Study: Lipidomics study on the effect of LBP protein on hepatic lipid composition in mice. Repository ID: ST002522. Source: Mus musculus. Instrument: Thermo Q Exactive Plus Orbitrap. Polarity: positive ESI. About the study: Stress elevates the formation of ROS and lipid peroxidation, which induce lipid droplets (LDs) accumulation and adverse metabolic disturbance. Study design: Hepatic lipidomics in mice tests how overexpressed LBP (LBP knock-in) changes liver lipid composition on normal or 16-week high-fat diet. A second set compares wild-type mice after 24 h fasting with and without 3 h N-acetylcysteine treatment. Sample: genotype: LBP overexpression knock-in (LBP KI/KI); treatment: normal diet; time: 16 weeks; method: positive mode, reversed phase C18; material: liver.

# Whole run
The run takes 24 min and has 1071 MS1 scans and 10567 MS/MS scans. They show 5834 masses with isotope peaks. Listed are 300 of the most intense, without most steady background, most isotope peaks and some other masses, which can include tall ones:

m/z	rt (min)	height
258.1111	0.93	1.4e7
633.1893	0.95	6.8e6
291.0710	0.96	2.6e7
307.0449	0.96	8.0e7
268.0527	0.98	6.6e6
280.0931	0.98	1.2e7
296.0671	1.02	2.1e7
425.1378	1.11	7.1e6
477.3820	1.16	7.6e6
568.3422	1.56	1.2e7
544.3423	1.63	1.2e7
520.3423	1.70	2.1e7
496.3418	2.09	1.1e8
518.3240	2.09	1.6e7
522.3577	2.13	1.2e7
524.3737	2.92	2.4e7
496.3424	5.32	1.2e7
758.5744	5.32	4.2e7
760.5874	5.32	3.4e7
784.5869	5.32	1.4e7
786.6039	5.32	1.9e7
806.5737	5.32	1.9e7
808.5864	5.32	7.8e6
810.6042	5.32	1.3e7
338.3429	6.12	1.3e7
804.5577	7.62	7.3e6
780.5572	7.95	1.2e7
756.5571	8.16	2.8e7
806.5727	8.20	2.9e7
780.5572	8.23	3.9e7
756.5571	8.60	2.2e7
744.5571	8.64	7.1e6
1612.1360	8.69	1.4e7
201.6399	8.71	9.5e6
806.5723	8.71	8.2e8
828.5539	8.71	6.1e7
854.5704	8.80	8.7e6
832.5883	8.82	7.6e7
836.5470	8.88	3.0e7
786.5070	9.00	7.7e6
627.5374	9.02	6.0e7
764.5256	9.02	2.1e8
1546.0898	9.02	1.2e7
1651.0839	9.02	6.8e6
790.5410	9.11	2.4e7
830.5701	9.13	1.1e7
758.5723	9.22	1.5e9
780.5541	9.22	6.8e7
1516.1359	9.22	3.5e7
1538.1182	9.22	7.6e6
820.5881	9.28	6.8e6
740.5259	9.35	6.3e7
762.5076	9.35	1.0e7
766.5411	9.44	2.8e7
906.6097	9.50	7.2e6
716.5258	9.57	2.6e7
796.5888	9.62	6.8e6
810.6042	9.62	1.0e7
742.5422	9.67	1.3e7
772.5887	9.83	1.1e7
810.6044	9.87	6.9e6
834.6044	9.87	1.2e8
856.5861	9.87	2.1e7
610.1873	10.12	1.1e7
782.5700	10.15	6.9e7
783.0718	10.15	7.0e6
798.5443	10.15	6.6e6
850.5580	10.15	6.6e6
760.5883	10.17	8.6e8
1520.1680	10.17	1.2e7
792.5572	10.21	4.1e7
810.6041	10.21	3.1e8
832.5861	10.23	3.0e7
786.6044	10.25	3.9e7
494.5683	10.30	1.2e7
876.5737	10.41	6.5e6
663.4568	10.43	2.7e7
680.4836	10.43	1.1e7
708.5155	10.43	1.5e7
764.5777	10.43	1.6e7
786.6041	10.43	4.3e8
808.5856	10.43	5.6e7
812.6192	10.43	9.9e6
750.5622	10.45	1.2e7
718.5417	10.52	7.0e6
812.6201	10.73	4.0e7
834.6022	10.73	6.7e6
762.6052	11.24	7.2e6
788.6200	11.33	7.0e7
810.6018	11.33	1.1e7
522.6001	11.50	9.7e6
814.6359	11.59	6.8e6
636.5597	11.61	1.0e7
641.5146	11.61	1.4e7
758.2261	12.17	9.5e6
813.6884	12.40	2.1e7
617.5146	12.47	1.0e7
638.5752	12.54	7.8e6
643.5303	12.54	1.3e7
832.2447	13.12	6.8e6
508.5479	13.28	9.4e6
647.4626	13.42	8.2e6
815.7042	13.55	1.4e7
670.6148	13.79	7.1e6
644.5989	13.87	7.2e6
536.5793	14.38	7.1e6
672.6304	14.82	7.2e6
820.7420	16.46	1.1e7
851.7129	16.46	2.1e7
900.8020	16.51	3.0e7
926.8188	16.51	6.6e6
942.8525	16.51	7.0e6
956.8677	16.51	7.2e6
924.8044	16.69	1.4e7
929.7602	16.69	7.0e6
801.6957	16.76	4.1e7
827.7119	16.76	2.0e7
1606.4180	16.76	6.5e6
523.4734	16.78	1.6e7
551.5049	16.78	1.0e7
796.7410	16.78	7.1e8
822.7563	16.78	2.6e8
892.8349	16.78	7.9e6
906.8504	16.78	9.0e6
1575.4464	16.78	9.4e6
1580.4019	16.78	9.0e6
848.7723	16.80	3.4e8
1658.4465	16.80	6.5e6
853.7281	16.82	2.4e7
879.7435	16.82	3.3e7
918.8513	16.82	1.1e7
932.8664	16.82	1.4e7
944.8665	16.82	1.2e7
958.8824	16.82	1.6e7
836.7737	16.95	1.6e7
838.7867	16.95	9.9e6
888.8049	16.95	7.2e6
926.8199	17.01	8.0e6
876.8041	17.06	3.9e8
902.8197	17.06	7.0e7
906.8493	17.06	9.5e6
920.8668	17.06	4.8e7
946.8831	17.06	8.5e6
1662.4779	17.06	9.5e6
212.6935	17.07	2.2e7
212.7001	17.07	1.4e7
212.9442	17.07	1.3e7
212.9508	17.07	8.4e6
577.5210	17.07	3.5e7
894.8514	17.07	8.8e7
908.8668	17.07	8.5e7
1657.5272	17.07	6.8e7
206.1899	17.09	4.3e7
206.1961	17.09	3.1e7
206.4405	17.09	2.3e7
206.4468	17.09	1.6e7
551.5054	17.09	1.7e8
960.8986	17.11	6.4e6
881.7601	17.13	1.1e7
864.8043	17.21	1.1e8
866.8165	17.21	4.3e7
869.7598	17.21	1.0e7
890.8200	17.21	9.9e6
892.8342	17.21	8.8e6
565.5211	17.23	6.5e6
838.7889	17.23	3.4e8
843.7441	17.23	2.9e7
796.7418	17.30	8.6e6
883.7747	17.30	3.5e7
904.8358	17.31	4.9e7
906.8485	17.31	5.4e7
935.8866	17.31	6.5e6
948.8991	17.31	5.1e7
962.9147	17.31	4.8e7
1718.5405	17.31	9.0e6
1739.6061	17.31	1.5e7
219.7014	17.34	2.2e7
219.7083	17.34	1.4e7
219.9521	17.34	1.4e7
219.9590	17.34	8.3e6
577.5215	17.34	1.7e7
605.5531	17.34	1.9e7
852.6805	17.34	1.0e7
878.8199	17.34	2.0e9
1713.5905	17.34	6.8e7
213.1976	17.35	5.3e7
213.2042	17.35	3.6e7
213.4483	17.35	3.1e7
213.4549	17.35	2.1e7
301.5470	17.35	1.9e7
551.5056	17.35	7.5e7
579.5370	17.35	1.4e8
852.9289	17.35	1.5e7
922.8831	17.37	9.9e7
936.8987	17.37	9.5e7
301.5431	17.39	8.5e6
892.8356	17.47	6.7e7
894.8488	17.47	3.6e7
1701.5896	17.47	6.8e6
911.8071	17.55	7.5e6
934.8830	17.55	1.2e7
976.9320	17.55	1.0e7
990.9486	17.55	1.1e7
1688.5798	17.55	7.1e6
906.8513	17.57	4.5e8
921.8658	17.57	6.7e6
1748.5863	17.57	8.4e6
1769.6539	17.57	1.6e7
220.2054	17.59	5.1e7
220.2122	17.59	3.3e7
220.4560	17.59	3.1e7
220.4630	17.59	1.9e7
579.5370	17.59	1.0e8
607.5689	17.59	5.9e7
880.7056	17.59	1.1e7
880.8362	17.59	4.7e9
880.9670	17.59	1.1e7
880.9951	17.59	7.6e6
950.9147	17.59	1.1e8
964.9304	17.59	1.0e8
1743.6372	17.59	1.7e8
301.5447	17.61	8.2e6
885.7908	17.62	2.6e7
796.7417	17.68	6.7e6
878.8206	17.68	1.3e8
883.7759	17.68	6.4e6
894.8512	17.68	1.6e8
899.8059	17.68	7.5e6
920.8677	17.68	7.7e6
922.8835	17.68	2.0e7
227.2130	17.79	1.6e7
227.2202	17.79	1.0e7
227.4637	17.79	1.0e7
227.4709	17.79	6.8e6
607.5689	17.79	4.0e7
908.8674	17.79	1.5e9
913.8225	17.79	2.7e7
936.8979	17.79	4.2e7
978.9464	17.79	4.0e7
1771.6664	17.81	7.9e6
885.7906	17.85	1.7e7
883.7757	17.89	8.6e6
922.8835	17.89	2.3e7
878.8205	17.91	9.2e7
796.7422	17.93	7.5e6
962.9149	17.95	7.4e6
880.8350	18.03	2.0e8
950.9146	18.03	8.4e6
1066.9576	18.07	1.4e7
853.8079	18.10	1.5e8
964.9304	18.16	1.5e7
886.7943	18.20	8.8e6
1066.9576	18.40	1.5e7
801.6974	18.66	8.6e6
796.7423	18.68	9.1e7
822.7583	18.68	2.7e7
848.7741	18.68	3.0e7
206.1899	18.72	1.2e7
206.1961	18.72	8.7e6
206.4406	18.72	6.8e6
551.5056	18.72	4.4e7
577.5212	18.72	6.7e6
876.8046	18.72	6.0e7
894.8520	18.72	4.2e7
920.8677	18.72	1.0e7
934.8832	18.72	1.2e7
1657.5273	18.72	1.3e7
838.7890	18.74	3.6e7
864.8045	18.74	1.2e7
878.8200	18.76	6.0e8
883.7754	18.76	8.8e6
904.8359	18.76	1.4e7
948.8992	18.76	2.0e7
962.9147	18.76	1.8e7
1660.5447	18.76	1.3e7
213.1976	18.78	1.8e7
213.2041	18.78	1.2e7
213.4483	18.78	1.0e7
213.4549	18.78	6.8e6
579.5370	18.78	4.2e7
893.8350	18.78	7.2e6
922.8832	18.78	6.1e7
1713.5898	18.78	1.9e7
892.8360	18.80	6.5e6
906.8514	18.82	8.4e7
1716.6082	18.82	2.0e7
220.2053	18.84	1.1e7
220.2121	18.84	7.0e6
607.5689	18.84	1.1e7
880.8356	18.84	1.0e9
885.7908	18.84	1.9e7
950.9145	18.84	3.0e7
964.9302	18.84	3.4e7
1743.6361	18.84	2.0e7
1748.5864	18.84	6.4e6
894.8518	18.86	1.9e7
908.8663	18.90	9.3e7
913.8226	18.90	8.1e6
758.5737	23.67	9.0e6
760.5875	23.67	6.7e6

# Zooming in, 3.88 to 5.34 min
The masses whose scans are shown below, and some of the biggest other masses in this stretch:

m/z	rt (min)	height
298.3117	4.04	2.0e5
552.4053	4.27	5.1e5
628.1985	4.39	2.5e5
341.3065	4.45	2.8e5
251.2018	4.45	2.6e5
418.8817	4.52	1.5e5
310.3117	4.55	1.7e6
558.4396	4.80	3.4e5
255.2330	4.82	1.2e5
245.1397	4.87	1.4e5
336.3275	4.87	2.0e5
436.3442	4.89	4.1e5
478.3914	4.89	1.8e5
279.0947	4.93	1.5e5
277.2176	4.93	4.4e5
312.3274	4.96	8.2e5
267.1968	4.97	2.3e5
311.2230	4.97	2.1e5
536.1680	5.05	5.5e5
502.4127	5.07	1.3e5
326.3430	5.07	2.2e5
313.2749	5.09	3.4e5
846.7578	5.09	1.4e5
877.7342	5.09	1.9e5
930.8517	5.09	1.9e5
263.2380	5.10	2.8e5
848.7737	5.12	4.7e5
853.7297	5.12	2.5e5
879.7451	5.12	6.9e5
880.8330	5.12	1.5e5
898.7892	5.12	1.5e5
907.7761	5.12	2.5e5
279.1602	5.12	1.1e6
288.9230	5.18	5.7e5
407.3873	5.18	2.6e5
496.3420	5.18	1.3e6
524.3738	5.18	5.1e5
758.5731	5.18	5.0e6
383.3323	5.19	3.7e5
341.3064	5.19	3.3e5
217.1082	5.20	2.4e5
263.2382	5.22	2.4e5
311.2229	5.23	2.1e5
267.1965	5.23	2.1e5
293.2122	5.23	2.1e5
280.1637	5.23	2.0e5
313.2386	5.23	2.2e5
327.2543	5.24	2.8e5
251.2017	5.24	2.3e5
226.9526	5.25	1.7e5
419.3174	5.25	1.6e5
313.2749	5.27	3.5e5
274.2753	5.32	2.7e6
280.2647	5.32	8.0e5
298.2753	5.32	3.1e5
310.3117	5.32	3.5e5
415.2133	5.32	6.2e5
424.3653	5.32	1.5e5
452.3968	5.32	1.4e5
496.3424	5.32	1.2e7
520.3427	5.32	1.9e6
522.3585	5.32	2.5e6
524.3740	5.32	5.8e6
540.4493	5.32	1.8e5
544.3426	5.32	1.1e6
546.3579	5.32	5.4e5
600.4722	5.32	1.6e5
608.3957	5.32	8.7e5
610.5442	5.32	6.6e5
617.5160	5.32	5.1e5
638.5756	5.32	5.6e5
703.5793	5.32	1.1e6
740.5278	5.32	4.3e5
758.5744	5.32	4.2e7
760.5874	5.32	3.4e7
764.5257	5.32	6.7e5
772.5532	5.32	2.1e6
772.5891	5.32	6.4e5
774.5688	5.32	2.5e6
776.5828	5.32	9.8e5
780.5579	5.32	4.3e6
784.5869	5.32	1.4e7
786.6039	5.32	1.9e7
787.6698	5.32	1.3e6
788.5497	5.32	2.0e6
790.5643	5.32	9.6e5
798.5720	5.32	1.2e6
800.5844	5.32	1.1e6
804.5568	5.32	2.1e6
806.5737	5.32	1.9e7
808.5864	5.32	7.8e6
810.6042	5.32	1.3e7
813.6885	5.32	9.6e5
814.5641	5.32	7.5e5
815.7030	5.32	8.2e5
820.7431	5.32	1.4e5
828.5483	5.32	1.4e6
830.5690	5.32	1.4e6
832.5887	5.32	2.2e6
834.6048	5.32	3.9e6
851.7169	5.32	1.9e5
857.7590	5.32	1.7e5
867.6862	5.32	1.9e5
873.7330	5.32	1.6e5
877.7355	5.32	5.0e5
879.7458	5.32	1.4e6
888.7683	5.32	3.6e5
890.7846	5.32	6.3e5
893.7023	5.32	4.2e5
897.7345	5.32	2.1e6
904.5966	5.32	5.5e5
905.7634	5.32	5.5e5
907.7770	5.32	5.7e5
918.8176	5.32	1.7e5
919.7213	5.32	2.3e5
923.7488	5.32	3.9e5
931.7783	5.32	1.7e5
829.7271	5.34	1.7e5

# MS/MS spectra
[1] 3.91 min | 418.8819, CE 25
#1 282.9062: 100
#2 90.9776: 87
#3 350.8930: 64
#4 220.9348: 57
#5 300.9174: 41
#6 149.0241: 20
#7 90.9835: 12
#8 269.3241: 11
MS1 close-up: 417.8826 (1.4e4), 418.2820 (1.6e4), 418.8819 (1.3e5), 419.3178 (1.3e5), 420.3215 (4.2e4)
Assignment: Likely inorganic or metal-containing ion. Estimated probability 0.80. The spectrum may be mixed.

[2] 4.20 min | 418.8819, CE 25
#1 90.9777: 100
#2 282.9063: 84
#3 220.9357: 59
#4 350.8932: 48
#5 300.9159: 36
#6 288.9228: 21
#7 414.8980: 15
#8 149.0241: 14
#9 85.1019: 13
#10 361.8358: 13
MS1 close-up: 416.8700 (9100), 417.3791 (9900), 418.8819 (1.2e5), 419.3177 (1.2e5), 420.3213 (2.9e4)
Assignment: Likely inorganic or metal-containing ion. Estimated probability 0.80. The spectrum may be mixed.

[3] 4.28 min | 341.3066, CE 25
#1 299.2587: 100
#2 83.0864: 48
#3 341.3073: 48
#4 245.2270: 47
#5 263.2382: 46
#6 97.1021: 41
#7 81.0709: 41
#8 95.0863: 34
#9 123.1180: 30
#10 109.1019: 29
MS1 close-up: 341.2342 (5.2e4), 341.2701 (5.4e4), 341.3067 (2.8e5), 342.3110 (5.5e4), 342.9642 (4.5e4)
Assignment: Likely formula C21H40O3 ([M+H]+, ion C21H41O3+). Estimated probability 0.82.
Peak formulas, by exact mass:
  81.0709 = C6H9+
  83.0864 = C6H11+
  95.0863 = C7H11+
  97.1021 = C7H13+
  109.1019 = C8H13+
  123.1180 = C9H15+
  263.2382 = C18H31O+
  341.3073 = C21H41O3+ (precursor)

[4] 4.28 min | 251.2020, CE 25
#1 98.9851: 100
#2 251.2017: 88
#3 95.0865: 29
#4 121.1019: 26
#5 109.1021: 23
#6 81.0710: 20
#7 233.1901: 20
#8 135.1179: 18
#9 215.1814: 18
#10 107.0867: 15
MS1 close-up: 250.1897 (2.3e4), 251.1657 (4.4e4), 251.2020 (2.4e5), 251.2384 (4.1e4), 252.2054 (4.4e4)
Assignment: Ion formula C16H27O2+; adduct and structure open. Estimated probability 1.00.
Peak formulas, by exact mass:
  81.0710 = C6H9+
  95.0865 = C7H11+
  107.0867 = C8H11+
  109.1021 = C8H13+
  121.1019 = C9H13+
  135.1179 = C10H15+
  215.1814 = C16H23+ (loss of 2 H2O)
  251.2017 = C16H27O2+ (precursor)

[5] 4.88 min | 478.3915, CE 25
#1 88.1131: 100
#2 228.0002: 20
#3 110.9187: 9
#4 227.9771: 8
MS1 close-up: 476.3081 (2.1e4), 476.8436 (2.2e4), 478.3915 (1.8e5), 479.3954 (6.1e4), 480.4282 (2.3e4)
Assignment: Ion formula C29H52NO4+; adduct and structure open. Estimated probability 0.93. Likely class: Steroids and steroid derivatives.
Peak formulas, by exact mass:
  88.1131 = C5H14N+

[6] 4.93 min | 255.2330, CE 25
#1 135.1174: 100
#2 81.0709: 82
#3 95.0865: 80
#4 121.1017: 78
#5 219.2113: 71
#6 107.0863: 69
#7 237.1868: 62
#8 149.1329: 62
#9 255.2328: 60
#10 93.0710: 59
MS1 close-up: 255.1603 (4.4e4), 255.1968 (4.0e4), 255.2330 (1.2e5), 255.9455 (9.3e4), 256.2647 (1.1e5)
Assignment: Ion formula C16H31O2+; adduct and structure open. Estimated probability 1.00.
Peak formulas, by exact mass:
  81.0709 = C6H9+
  93.0710 = C7H9+
  95.0865 = C7H11+
  107.0863 = C8H11+
  121.1017 = C9H13+
  135.1174 = C10H15+
  255.2328 = C16H31O2+ (precursor)

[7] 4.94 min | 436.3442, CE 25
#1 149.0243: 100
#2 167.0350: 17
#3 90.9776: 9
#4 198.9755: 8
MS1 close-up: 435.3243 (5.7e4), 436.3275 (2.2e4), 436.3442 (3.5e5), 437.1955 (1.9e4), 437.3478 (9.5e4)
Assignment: Ion formula C26H46NO4+; adduct and structure open. Estimated probability 0.95. Likely class: Benzene and substituted derivatives.
Peak formulas, by exact mass:
  149.0243 = C8H5O3+
  167.0350 = C8H7O4+
Structure candidates for C26H42O4 [M+NH4]+, most likely first:
  Dinonyl phthalate, CCCCCCCCCOC(=O)c1ccccc1C(=O)OCCCCCCCCC (24%)
  2-octadecoxycarbonylbenzoic acid, CCCCCCCCCCCCCCCCCCOC(=O)c1ccccc1C(=O)O (8%)
  Octyl decyl phthalate, CCCCCCCCCCOC(=O)c1ccccc1C(=O)OCCCCCCCC (6%)
  2-(16-methylheptadecan-7-yloxycarbonyl)benzoic acid, CCCCCCC(CCCCCCCCC(C)C)OC(=O)c1ccccc1C(=O)O (6%)
  2-(11-methylheptadecoxycarbonyl)benzoic acid, CCCCCCC(C)CCCCCCCCCCOC(=O)c1ccccc1C(=O)O (4%)
  other (52%)

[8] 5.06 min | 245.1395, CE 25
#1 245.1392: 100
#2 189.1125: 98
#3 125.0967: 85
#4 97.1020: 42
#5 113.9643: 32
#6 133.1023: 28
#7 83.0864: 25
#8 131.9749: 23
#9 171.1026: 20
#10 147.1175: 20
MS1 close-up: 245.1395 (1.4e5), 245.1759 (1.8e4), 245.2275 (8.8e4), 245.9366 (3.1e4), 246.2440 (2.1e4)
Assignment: Ion formula C12H21O5+; adduct and structure open. Estimated probability 0.98. The spectrum may be mixed.
Peak formulas, by exact mass:
  83.0864 = C6H11+
  97.1020 = C7H13+
  125.0967 = C8H13O+
  133.1023 = C10H13+
  147.1175 = C11H15+
  171.1026 = C9H15O3+ (loss of C3H6O2)
  245.1392 = C12H21O5+ (precursor)

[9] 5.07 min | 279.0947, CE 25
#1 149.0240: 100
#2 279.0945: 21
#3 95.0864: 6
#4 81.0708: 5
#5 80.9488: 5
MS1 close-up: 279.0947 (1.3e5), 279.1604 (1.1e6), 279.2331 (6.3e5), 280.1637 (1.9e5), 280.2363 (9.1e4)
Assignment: Best ion formula, uncertain: C18H16OP+. This spectrum alone may not be enough to confirm it. Some main peaks are unassigned, so the spectrum may be mixed. The spectrum may be mixed.

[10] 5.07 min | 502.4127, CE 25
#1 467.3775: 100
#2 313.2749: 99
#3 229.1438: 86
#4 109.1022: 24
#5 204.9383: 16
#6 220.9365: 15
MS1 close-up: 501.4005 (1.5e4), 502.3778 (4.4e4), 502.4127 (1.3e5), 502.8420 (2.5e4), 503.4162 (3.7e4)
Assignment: Best ion formula, uncertain: C28H56NO6+.

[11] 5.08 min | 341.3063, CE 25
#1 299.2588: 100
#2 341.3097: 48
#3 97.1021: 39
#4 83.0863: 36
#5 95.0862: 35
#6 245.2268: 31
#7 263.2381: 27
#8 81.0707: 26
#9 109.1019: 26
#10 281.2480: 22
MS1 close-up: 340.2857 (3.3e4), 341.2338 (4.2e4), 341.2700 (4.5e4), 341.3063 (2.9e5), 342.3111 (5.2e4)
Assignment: Likely formula C21H40O3 ([M+H]+, ion C21H41O3+). Estimated probability 0.82.
Peak formulas, by exact mass:
  81.0707 = C6H9+
  83.0863 = C6H11+
  95.0862 = C7H11+
  97.1021 = C7H13+
  109.1019 = C8H13+
  341.3097 = C21H41O3+ (precursor)

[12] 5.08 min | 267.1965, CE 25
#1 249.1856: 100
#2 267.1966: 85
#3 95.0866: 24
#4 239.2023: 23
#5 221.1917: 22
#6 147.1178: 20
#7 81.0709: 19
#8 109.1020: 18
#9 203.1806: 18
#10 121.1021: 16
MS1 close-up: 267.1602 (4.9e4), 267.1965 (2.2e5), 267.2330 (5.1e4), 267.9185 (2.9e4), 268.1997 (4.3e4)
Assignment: Ion formula C16H27O3+; adduct and structure open. Estimated probability 1.00.
Peak formulas, by exact mass:
  81.0709 = C6H9+
  95.0866 = C7H11+
  109.1020 = C8H13+
  121.1021 = C9H13+
  147.1178 = C11H15+
  203.1806 = C15H23+ (loss of CH2O2 + H2O)
  221.1917 = C15H25O+ (loss of CH2O2)
  239.2023 = C15H27O2+ (loss of CO)
  267.1966 = C16H27O3+ (precursor)

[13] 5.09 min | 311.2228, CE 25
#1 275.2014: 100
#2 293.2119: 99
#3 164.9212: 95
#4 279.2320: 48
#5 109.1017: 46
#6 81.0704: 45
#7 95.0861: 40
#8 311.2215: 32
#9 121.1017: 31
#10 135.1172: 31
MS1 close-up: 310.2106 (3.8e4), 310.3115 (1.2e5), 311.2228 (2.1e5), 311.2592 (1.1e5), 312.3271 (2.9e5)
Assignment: Ion formula C18H31O4+; adduct and structure open.

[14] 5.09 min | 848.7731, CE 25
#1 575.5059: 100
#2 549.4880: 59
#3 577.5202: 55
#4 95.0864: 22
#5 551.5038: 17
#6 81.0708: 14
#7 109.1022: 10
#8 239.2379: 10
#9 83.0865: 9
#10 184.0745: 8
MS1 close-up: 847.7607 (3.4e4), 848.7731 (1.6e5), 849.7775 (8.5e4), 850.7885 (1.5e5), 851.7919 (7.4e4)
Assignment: Ion formula C53H102NO6+; adduct and structure open.

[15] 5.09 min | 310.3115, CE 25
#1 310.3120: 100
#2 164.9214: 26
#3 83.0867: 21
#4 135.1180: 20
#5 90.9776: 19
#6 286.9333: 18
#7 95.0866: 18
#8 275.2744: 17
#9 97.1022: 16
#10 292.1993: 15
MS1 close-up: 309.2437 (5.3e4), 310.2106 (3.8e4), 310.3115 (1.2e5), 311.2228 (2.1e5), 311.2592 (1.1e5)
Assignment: Ion formula C20H40NO+; adduct and structure open. This scan alone may not settle the call.

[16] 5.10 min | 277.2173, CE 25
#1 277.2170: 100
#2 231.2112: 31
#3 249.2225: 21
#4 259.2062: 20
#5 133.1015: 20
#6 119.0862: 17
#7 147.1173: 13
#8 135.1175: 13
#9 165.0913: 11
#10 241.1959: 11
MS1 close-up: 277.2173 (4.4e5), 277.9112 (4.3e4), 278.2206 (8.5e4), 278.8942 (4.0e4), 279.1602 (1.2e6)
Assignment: Ion formula C18H29O2+; adduct and structure open. Estimated probability 1.00.
Peak formulas, by exact mass:
  119.0862 = C9H11+
  133.1015 = C10H13+
  135.1175 = C10H15+
  147.1173 = C11H15+
  249.2225 = C17H29O+ (loss of CO)
  277.2170 = C18H29O2+ (precursor)

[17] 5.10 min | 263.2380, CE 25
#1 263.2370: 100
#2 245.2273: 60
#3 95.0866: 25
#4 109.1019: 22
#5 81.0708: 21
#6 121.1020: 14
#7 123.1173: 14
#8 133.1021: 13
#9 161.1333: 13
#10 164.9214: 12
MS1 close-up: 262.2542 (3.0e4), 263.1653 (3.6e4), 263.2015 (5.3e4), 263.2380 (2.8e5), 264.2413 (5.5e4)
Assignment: Losses from the precursor: H2O to 245.2273. Small ions: 161.1333 C12H17+, 133.1021 C10H13+, 123.1173 C9H15+, 121.1020 C9H13+, 109.1019 C8H13+, 95.0866 C7H11+, 81.0708 C6H9+. No confident formula. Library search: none.

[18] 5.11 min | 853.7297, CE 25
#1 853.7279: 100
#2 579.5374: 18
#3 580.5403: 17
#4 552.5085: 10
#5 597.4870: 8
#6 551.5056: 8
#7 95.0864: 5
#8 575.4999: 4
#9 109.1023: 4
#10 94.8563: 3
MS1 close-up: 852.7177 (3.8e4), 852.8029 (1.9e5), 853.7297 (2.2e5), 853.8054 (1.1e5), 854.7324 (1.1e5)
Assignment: Best ion formula, uncertain: C53H98NaO6+.
Peak formulas, by exact mass:
  95.0864 = C7H11+
  109.1023 = C8H13+
  551.5056 = C33H68NaO4+
  579.5374 = C35H72NaO4+
  853.7279 = C53H98NaO6+ (precursor)

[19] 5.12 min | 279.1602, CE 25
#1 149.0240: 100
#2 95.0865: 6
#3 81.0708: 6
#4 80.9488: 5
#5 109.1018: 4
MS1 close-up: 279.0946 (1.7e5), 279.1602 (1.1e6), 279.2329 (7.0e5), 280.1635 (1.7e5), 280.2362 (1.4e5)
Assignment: Likely formula C16H22O4 ([M+H]+, ion C16H23O4+). Estimated probability 0.96. Likely class: Benzene and substituted derivatives.
Peak formulas, by exact mass:
  81.0708 = C6H9+
  95.0865 = C7H11+
  109.1018 = C8H13+
  149.0240 = C8H5O3+

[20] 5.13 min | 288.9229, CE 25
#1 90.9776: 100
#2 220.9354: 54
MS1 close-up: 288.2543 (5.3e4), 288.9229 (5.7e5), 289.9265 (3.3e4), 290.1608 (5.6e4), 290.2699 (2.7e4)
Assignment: Likely inorganic or metal-containing ion. Estimated probability 0.65.

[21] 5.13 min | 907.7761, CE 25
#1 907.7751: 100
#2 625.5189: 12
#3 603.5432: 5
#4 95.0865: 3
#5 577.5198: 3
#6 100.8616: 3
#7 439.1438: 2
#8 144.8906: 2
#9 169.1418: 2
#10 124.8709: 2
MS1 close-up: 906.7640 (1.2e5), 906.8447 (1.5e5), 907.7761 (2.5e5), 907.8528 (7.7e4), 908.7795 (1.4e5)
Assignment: Best ion formula, uncertain: C57H104NaO6+.

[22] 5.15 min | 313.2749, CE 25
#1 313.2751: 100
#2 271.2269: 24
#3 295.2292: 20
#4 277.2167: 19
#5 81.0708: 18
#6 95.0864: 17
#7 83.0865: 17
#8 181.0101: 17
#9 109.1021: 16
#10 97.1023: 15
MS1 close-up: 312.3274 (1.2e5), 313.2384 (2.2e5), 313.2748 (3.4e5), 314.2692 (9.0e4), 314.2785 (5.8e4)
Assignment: Ion formula C19H37O3+; adduct and structure open. Possibly formed in the source. Estimated probability 0.99.
Peak formulas, by exact mass:
  81.0708 = C6H9+
  83.0865 = C6H11+
  95.0864 = C7H11+
  97.1023 = C7H13+
  109.1021 = C8H13+
  313.2751 = C19H37O3+ (precursor)

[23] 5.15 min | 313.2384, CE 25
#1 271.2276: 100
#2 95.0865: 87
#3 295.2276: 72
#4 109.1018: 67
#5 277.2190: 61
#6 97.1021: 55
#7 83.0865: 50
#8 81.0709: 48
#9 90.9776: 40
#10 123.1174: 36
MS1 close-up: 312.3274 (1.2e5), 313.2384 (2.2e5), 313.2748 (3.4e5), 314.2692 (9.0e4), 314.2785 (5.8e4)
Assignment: Ion formula C18H33O4+; adduct and structure open. Estimated probability 0.98. The spectrum may be mixed.
Peak formulas, by exact mass:
  81.0709 = C6H9+
  83.0865 = C6H11+
  95.0865 = C7H11+
  97.1021 = C7H13+
  109.1018 = C8H13+
  123.1174 = C9H15+
  277.2190 = C18H29O2+ (loss of 2 H2O)

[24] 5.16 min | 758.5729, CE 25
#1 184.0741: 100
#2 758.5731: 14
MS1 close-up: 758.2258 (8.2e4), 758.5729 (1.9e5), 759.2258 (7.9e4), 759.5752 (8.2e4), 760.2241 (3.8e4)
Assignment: Likely formula C42H80NO8P ([M+H]+, ion C42H81NO8P+). Estimated probability 0.89. Likely class: Glycerophospholipids.
Peak formulas, by exact mass:
  184.0741 = C5H15NO4P+
  758.5731 = C42H81NO8P+ (precursor)

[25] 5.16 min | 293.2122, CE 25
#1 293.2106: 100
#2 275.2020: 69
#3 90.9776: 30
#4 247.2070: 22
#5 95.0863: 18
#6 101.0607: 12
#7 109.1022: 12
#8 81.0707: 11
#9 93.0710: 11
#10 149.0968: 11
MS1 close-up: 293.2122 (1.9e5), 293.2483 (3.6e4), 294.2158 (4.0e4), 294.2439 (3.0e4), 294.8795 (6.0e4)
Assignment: Losses from the precursor: H2O to 275.2020, CH2O2 to 247.2070. Small ions: 109.1022 C8H13+, 101.0607 C5H9O2+, 95.0863 C7H11+, 93.0710 C7H9+, 81.0707 C6H9+. No confident formula. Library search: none.

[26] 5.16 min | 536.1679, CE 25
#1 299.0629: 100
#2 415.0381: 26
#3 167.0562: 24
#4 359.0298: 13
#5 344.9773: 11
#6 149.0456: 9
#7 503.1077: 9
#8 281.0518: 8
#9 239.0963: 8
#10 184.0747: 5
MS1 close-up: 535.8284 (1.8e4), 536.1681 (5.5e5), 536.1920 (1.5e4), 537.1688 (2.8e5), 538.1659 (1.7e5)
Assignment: Likely siloxane background ion. Estimated probability 0.95.

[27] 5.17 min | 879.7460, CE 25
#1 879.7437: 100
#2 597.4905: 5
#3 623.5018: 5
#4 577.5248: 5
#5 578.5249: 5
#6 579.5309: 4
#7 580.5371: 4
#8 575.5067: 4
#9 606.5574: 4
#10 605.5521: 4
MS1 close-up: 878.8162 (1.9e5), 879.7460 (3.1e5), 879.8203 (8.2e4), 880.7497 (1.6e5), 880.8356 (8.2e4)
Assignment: No confident formula. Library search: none.

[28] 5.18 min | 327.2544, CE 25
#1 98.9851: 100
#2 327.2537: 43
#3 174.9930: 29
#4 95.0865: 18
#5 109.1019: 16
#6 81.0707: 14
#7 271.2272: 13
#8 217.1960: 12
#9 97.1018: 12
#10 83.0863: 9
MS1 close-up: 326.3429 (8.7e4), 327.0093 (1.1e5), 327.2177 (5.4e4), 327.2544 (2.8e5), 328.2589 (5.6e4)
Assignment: Ion formula C19H35O4+; adduct and structure open. This scan alone may not settle the call.

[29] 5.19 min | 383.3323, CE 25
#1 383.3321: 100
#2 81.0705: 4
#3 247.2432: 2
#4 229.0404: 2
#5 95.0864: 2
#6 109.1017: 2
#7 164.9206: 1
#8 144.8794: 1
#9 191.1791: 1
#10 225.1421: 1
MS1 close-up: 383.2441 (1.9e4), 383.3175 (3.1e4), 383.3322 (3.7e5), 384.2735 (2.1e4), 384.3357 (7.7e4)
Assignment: Best ion formula, uncertain: C27H43O+. Estimated probability 0.84. Likely class: Steroids and steroid derivatives.
Peak formulas, by exact mass:
  81.0705 = C6H9+
  95.0864 = C7H11+
  109.1017 = C8H13+
  247.2432 = C18H31+
  383.3321 = C27H43O+ (precursor)
Structure candidates, most likely first:
  3,5-cholestadien-7-one, CC(C)CCCC(C)C1CCC2C3C(=O)C=C4C=CCCC4(C)C3CCC12C as [M+H]+ (38%)
  CC(C)CCCC(C)C1CCC2C3C(C=O)=C4C=CCCC4(C)C3CCC12C as [M+H]+ (9%)
  7-Oxocholesterol, CC(C)CCCC(C)C1CCC2C3C(=O)C=C4CC(O)CCC4(C)C3CCC12C as [M+H-H2O]+ (6%)
  other (47%)

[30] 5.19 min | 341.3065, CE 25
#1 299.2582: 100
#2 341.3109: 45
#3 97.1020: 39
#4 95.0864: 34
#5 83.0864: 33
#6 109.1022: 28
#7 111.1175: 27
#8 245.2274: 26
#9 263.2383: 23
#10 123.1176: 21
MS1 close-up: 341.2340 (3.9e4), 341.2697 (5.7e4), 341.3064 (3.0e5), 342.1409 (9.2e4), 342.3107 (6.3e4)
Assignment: Likely formula C21H40O3 ([M+H]+, ion C21H41O3+). Estimated probability 0.82.
Peak formulas, by exact mass:
  83.0864 = C6H11+
  95.0864 = C7H11+
  97.1020 = C7H13+
  109.1022 = C8H13+
  111.1175 = C8H15+
  123.1176 = C9H15+
  263.2383 = C18H31O+
  341.3109 = C21H41O3+ (precursor)

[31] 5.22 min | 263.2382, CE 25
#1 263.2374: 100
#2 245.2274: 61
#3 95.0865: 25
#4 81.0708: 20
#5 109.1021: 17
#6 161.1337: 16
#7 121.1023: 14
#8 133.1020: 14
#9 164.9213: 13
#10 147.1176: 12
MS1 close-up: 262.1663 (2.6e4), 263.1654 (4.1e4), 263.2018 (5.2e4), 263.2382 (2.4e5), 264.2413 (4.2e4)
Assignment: Losses from the precursor: H2O to 245.2274. Small ions: 161.1337 C12H17+, 147.1176 C11H15+, 133.1020 C10H13+, 121.1023 C9H13+, 109.1021 C8H13+, 95.0865 C7H11+, 81.0708 C6H9+. No confident formula. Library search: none.

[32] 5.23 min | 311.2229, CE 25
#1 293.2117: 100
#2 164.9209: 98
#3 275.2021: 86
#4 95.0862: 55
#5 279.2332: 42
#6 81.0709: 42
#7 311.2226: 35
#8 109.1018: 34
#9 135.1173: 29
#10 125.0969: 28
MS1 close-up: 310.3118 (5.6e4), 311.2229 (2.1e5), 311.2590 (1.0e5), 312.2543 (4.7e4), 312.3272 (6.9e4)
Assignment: Ion formula C18H31O4+; adduct and structure open. Estimated probability 0.97.
Peak formulas, by exact mass:
  81.0709 = C6H9+
  95.0862 = C7H11+
  109.1018 = C8H13+
  125.0969 = C8H13O+
  135.1173 = C10H15+
  275.2021 = C18H27O2+ (loss of 2 H2O)
  311.2226 = C18H31O4+ (precursor)

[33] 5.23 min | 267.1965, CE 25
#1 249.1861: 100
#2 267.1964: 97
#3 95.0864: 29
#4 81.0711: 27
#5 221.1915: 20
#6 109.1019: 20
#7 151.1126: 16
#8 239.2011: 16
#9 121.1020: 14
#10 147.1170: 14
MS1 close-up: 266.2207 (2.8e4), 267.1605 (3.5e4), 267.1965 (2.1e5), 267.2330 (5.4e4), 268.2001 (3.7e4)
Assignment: Ion formula C16H27O3+; adduct and structure open. Estimated probability 1.00.
Peak formulas, by exact mass:
  81.0711 = C6H9+
  95.0864 = C7H11+
  109.1019 = C8H13+
  121.1020 = C9H13+
  151.1126 = C10H15O+
  221.1915 = C15H25O+ (loss of CH2O2)
  267.1964 = C16H27O3+ (precursor)

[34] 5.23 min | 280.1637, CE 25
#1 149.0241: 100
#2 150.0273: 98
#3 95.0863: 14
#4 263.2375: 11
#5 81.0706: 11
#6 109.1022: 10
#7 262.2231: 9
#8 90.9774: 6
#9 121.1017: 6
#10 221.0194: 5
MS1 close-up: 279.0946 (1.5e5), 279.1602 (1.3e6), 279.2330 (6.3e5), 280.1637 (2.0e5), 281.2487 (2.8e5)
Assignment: [M+H]+ of C16H22O4; a weak lead is Butyl isobutyl phthalate, CCCCOC(=O)c1ccccc1C(=O)OCC(C)C or something close to it. Estimated probability 0.51. Likely class: Benzene and substituted derivatives. What was isolated is the M+1 isotope of that ion. The spectrum may be mixed.

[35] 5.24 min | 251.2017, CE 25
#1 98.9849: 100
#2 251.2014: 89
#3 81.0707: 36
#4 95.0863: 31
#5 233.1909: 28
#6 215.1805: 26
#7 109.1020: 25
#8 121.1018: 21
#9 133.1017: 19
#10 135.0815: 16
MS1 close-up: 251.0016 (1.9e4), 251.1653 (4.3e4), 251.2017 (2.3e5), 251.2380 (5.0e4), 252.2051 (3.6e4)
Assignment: Ion formula C16H27O2+; adduct and structure open. Estimated probability 1.00.
Peak formulas, by exact mass:
  81.0707 = C6H9+
  95.0863 = C7H11+
  109.1020 = C8H13+
  121.1018 = C9H13+
  133.1017 = C10H13+
  135.0815 = C9H11O+
  215.1805 = C16H23+ (loss of 2 H2O)
  251.2014 = C16H27O2+ (precursor)

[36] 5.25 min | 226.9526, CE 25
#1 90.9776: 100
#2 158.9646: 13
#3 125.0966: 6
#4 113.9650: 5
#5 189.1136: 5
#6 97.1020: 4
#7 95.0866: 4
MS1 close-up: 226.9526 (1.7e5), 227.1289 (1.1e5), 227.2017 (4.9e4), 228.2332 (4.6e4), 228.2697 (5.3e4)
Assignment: Likely salt cluster ion. Estimated probability 0.97. The spectrum may be mixed.

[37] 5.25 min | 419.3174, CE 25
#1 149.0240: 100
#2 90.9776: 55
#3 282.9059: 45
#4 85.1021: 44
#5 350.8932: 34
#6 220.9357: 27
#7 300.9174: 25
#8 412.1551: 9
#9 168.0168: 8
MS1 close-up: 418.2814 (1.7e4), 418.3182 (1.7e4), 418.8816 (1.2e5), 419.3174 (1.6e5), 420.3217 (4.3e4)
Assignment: Likely formula C26H42O4 ([M+H]+, ion C26H43O4+). Some main peaks are unassigned, so the spectrum may be mixed.

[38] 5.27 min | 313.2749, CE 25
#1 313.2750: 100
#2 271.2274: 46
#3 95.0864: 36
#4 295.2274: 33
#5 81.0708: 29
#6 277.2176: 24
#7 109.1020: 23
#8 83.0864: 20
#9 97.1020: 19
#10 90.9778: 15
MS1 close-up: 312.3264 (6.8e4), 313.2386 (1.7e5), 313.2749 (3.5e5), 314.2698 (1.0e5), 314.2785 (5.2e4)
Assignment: Ion formula C19H37O3+; adduct and structure open. Possibly formed in the source. Estimated probability 0.99.
Peak formulas, by exact mass:
  81.0708 = C6H9+
  83.0864 = C6H11+
  95.0864 = C7H11+
  97.1020 = C7H13+
  109.1020 = C8H13+
  313.2750 = C19H37O3+ (precursor)

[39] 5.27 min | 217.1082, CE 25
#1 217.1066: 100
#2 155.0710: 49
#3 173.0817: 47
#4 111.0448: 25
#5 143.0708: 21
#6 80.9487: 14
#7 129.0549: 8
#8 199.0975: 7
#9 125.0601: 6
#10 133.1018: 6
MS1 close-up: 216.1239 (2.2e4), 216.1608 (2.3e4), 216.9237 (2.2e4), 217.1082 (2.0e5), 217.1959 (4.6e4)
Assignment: Losses from the precursor: H2O to 199.0975. Ranked ion formulas (unconfirmed): C10H17O5+ 0.91. Under C10H17O5+: fragments: 199.0975 C10H15O4+, 173.0817 C8H13O4+, 155.0710 C8H11O3+, 143.0708 C7H11O3+, 129.0549 C6H9O3+, 125.0601 C7H9O2+, 111.0448 C6H7O2+. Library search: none.

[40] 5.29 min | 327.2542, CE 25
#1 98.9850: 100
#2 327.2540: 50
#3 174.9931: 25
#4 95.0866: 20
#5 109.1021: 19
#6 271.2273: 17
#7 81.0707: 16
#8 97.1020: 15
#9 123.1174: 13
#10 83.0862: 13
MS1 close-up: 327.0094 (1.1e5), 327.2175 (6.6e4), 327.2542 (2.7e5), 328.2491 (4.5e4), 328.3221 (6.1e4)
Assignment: Ion formula C19H35O4+; adduct and structure open. This scan alone may not settle the call.

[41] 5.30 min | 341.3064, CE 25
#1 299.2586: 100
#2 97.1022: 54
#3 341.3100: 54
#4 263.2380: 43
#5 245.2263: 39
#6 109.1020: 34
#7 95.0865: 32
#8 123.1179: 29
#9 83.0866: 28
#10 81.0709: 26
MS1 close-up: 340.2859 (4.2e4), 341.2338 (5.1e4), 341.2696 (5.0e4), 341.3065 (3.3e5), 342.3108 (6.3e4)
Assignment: Likely formula C21H40O3 ([M+H]+, ion C21H41O3+).

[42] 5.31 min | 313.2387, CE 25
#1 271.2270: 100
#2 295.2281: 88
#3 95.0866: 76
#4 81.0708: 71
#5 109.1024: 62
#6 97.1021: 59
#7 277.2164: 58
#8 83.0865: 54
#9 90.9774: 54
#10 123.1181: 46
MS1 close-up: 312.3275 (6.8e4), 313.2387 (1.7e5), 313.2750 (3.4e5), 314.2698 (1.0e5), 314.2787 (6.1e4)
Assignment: Ion formula C18H33O4+; adduct and structure open. Estimated probability 0.98. The spectrum may be mixed.
Peak formulas, by exact mass:
  81.0708 = C6H9+
  83.0865 = C6H11+
  95.0866 = C7H11+
  97.1021 = C7H13+
  109.1024 = C8H13+
  123.1181 = C9H15+

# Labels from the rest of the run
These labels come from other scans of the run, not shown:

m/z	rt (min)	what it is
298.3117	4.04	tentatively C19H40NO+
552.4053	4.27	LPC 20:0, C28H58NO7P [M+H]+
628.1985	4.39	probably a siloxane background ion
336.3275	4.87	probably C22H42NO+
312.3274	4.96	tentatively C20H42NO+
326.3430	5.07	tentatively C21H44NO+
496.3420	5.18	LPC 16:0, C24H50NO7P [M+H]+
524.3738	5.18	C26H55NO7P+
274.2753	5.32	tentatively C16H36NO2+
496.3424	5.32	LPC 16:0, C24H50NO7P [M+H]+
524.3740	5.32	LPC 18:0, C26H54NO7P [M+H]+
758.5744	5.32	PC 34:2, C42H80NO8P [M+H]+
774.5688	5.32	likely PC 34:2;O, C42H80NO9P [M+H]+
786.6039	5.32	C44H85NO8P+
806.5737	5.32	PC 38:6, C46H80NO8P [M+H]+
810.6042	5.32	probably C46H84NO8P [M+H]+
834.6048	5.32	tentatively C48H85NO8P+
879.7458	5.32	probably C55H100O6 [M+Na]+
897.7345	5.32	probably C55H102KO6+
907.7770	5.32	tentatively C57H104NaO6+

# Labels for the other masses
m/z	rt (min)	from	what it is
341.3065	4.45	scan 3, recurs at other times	probably C21H40O3 [M+H]+ (perhaps background, or a peak's tail)
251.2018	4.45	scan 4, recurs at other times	C16H27O2+ (perhaps background, or a peak's tail)
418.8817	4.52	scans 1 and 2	probably an inorganic or metal-containing ion
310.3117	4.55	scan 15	probably C20H40NO+
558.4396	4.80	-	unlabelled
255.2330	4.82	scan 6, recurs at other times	C16H31O2+ (perhaps background, or a peak's tail)
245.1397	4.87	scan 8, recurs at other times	C12H21O5+ (the spectrum may be mixed) (perhaps background, or a peak's tail)
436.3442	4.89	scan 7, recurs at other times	C26H46NO4+ (perhaps background, or a peak's tail)
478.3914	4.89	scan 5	C29H52NO4+
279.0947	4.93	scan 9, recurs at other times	tentatively C18H16OP+ (the spectrum may be mixed) (perhaps background, or a peak's tail)
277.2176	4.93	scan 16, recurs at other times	C18H29O2+ (perhaps background, or a peak's tail)
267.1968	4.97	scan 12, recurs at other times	C16H27O3+ (perhaps background, or a peak's tail)
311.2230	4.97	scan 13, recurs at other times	probably C18H31O4+ (perhaps background, or a peak's tail)
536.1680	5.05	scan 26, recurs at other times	probably a siloxane background ion (perhaps background, or a peak's tail)
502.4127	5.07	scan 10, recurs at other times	tentatively C28H56NO6+ (perhaps background, or a peak's tail)
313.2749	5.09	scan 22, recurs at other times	C19H37O3+ (perhaps background, or a peak's tail)
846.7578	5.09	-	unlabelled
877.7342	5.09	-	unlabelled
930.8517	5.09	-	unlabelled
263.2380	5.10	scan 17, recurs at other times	unlabelled (perhaps background, or a peak's tail)
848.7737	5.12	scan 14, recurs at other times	probably C53H102NO6+ (perhaps background, or a peak's tail)
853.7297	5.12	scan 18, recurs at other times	tentatively C53H98NaO6+ (perhaps background, or a peak's tail)
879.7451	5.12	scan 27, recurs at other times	unlabelled (perhaps background, or a peak's tail)
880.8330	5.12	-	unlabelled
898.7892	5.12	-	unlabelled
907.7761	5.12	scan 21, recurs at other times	tentatively C57H104NaO6+ (perhaps background, or a peak's tail)
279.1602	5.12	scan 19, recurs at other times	probably C16H22O4 [M+H]+ (perhaps background, or a peak's tail)
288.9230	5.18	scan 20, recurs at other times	probably an inorganic or metal-containing ion (perhaps background, or a peak's tail)
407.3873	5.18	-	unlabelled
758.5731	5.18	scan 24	probably C42H80NO8P [M+H]+
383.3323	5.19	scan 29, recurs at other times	tentatively C27H43O+ (perhaps background, or a peak's tail)
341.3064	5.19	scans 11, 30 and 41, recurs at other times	probably C21H40O3 [M+H]+ (perhaps background, or a peak's tail)
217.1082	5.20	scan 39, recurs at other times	unlabelled (perhaps background, or a peak's tail)
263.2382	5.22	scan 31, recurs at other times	unlabelled (perhaps background, or a peak's tail)
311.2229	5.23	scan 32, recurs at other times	C18H31O4+ (perhaps background, or a peak's tail)
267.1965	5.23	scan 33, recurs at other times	C16H27O3+ (perhaps background, or a peak's tail)
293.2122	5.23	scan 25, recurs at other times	unlabelled (perhaps background, or a peak's tail)
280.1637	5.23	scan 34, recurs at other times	perhaps an isotope peak of C16H23O4+ (perhaps background, or a peak's tail)
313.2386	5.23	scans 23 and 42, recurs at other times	C18H33O4+ (the spectrum may be mixed) (perhaps background, or a peak's tail)
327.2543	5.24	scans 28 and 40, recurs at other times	probably C19H35O4+ (perhaps background, or a peak's tail)
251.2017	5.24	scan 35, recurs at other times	C16H27O2+ (perhaps background, or a peak's tail)
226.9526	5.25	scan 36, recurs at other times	probably a salt cluster ion (perhaps background, or a peak's tail)
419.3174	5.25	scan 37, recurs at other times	probably C26H42O4 [M+H]+ (the spectrum may be mixed) (perhaps background, or a peak's tail)
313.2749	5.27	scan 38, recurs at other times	C19H37O3+ (perhaps background, or a peak's tail)
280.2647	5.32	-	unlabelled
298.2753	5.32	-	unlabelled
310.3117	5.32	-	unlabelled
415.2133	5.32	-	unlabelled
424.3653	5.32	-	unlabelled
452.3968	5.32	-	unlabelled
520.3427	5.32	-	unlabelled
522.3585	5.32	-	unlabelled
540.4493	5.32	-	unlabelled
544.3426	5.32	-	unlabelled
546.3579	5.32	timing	probably [M+Na]+ of the molecule that gives 524.3740 (LPC 18:0)
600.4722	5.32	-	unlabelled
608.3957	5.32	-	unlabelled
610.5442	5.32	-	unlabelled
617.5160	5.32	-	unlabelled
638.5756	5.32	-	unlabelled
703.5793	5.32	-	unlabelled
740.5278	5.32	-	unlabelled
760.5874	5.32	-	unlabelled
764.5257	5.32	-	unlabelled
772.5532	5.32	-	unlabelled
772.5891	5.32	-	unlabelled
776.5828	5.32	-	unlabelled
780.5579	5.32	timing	probably [M+Na]+ of the molecule that gives 758.5744 (PC 34:2)
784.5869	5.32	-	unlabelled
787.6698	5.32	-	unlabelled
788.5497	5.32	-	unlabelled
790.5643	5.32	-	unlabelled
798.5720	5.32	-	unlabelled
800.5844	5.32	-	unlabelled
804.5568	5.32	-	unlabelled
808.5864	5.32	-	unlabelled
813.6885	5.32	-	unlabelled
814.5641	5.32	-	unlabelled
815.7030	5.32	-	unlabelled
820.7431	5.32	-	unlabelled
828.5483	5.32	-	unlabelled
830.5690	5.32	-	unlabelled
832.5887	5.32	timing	probably [M+Na]+ of the molecule that gives 810.6042 (C46H84NO8P)
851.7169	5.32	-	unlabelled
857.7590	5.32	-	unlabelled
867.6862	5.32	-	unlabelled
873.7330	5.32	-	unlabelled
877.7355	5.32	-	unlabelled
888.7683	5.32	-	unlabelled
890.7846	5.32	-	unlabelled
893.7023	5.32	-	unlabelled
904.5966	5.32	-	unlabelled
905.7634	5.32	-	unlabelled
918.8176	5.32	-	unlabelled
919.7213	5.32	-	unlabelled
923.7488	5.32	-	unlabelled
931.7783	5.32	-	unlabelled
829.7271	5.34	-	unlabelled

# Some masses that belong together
- At 5.32 min, 2 masses probably come from one molecule, PC 34:2 (C42H80NO8P): 758.5744 [M+H]+ and 780.5579 [M+Na]+.
- At 5.32 min, 2 masses probably come from one molecule, LPC 18:0 (C26H54NO7P): 524.3740 [M+H]+ and 546.3579 [M+Na]+.
- At 5.32 min, 2 masses probably come from one molecule, C46H84NO8P: 810.6042 [M+H]+ and 832.5887 [M+Na]+.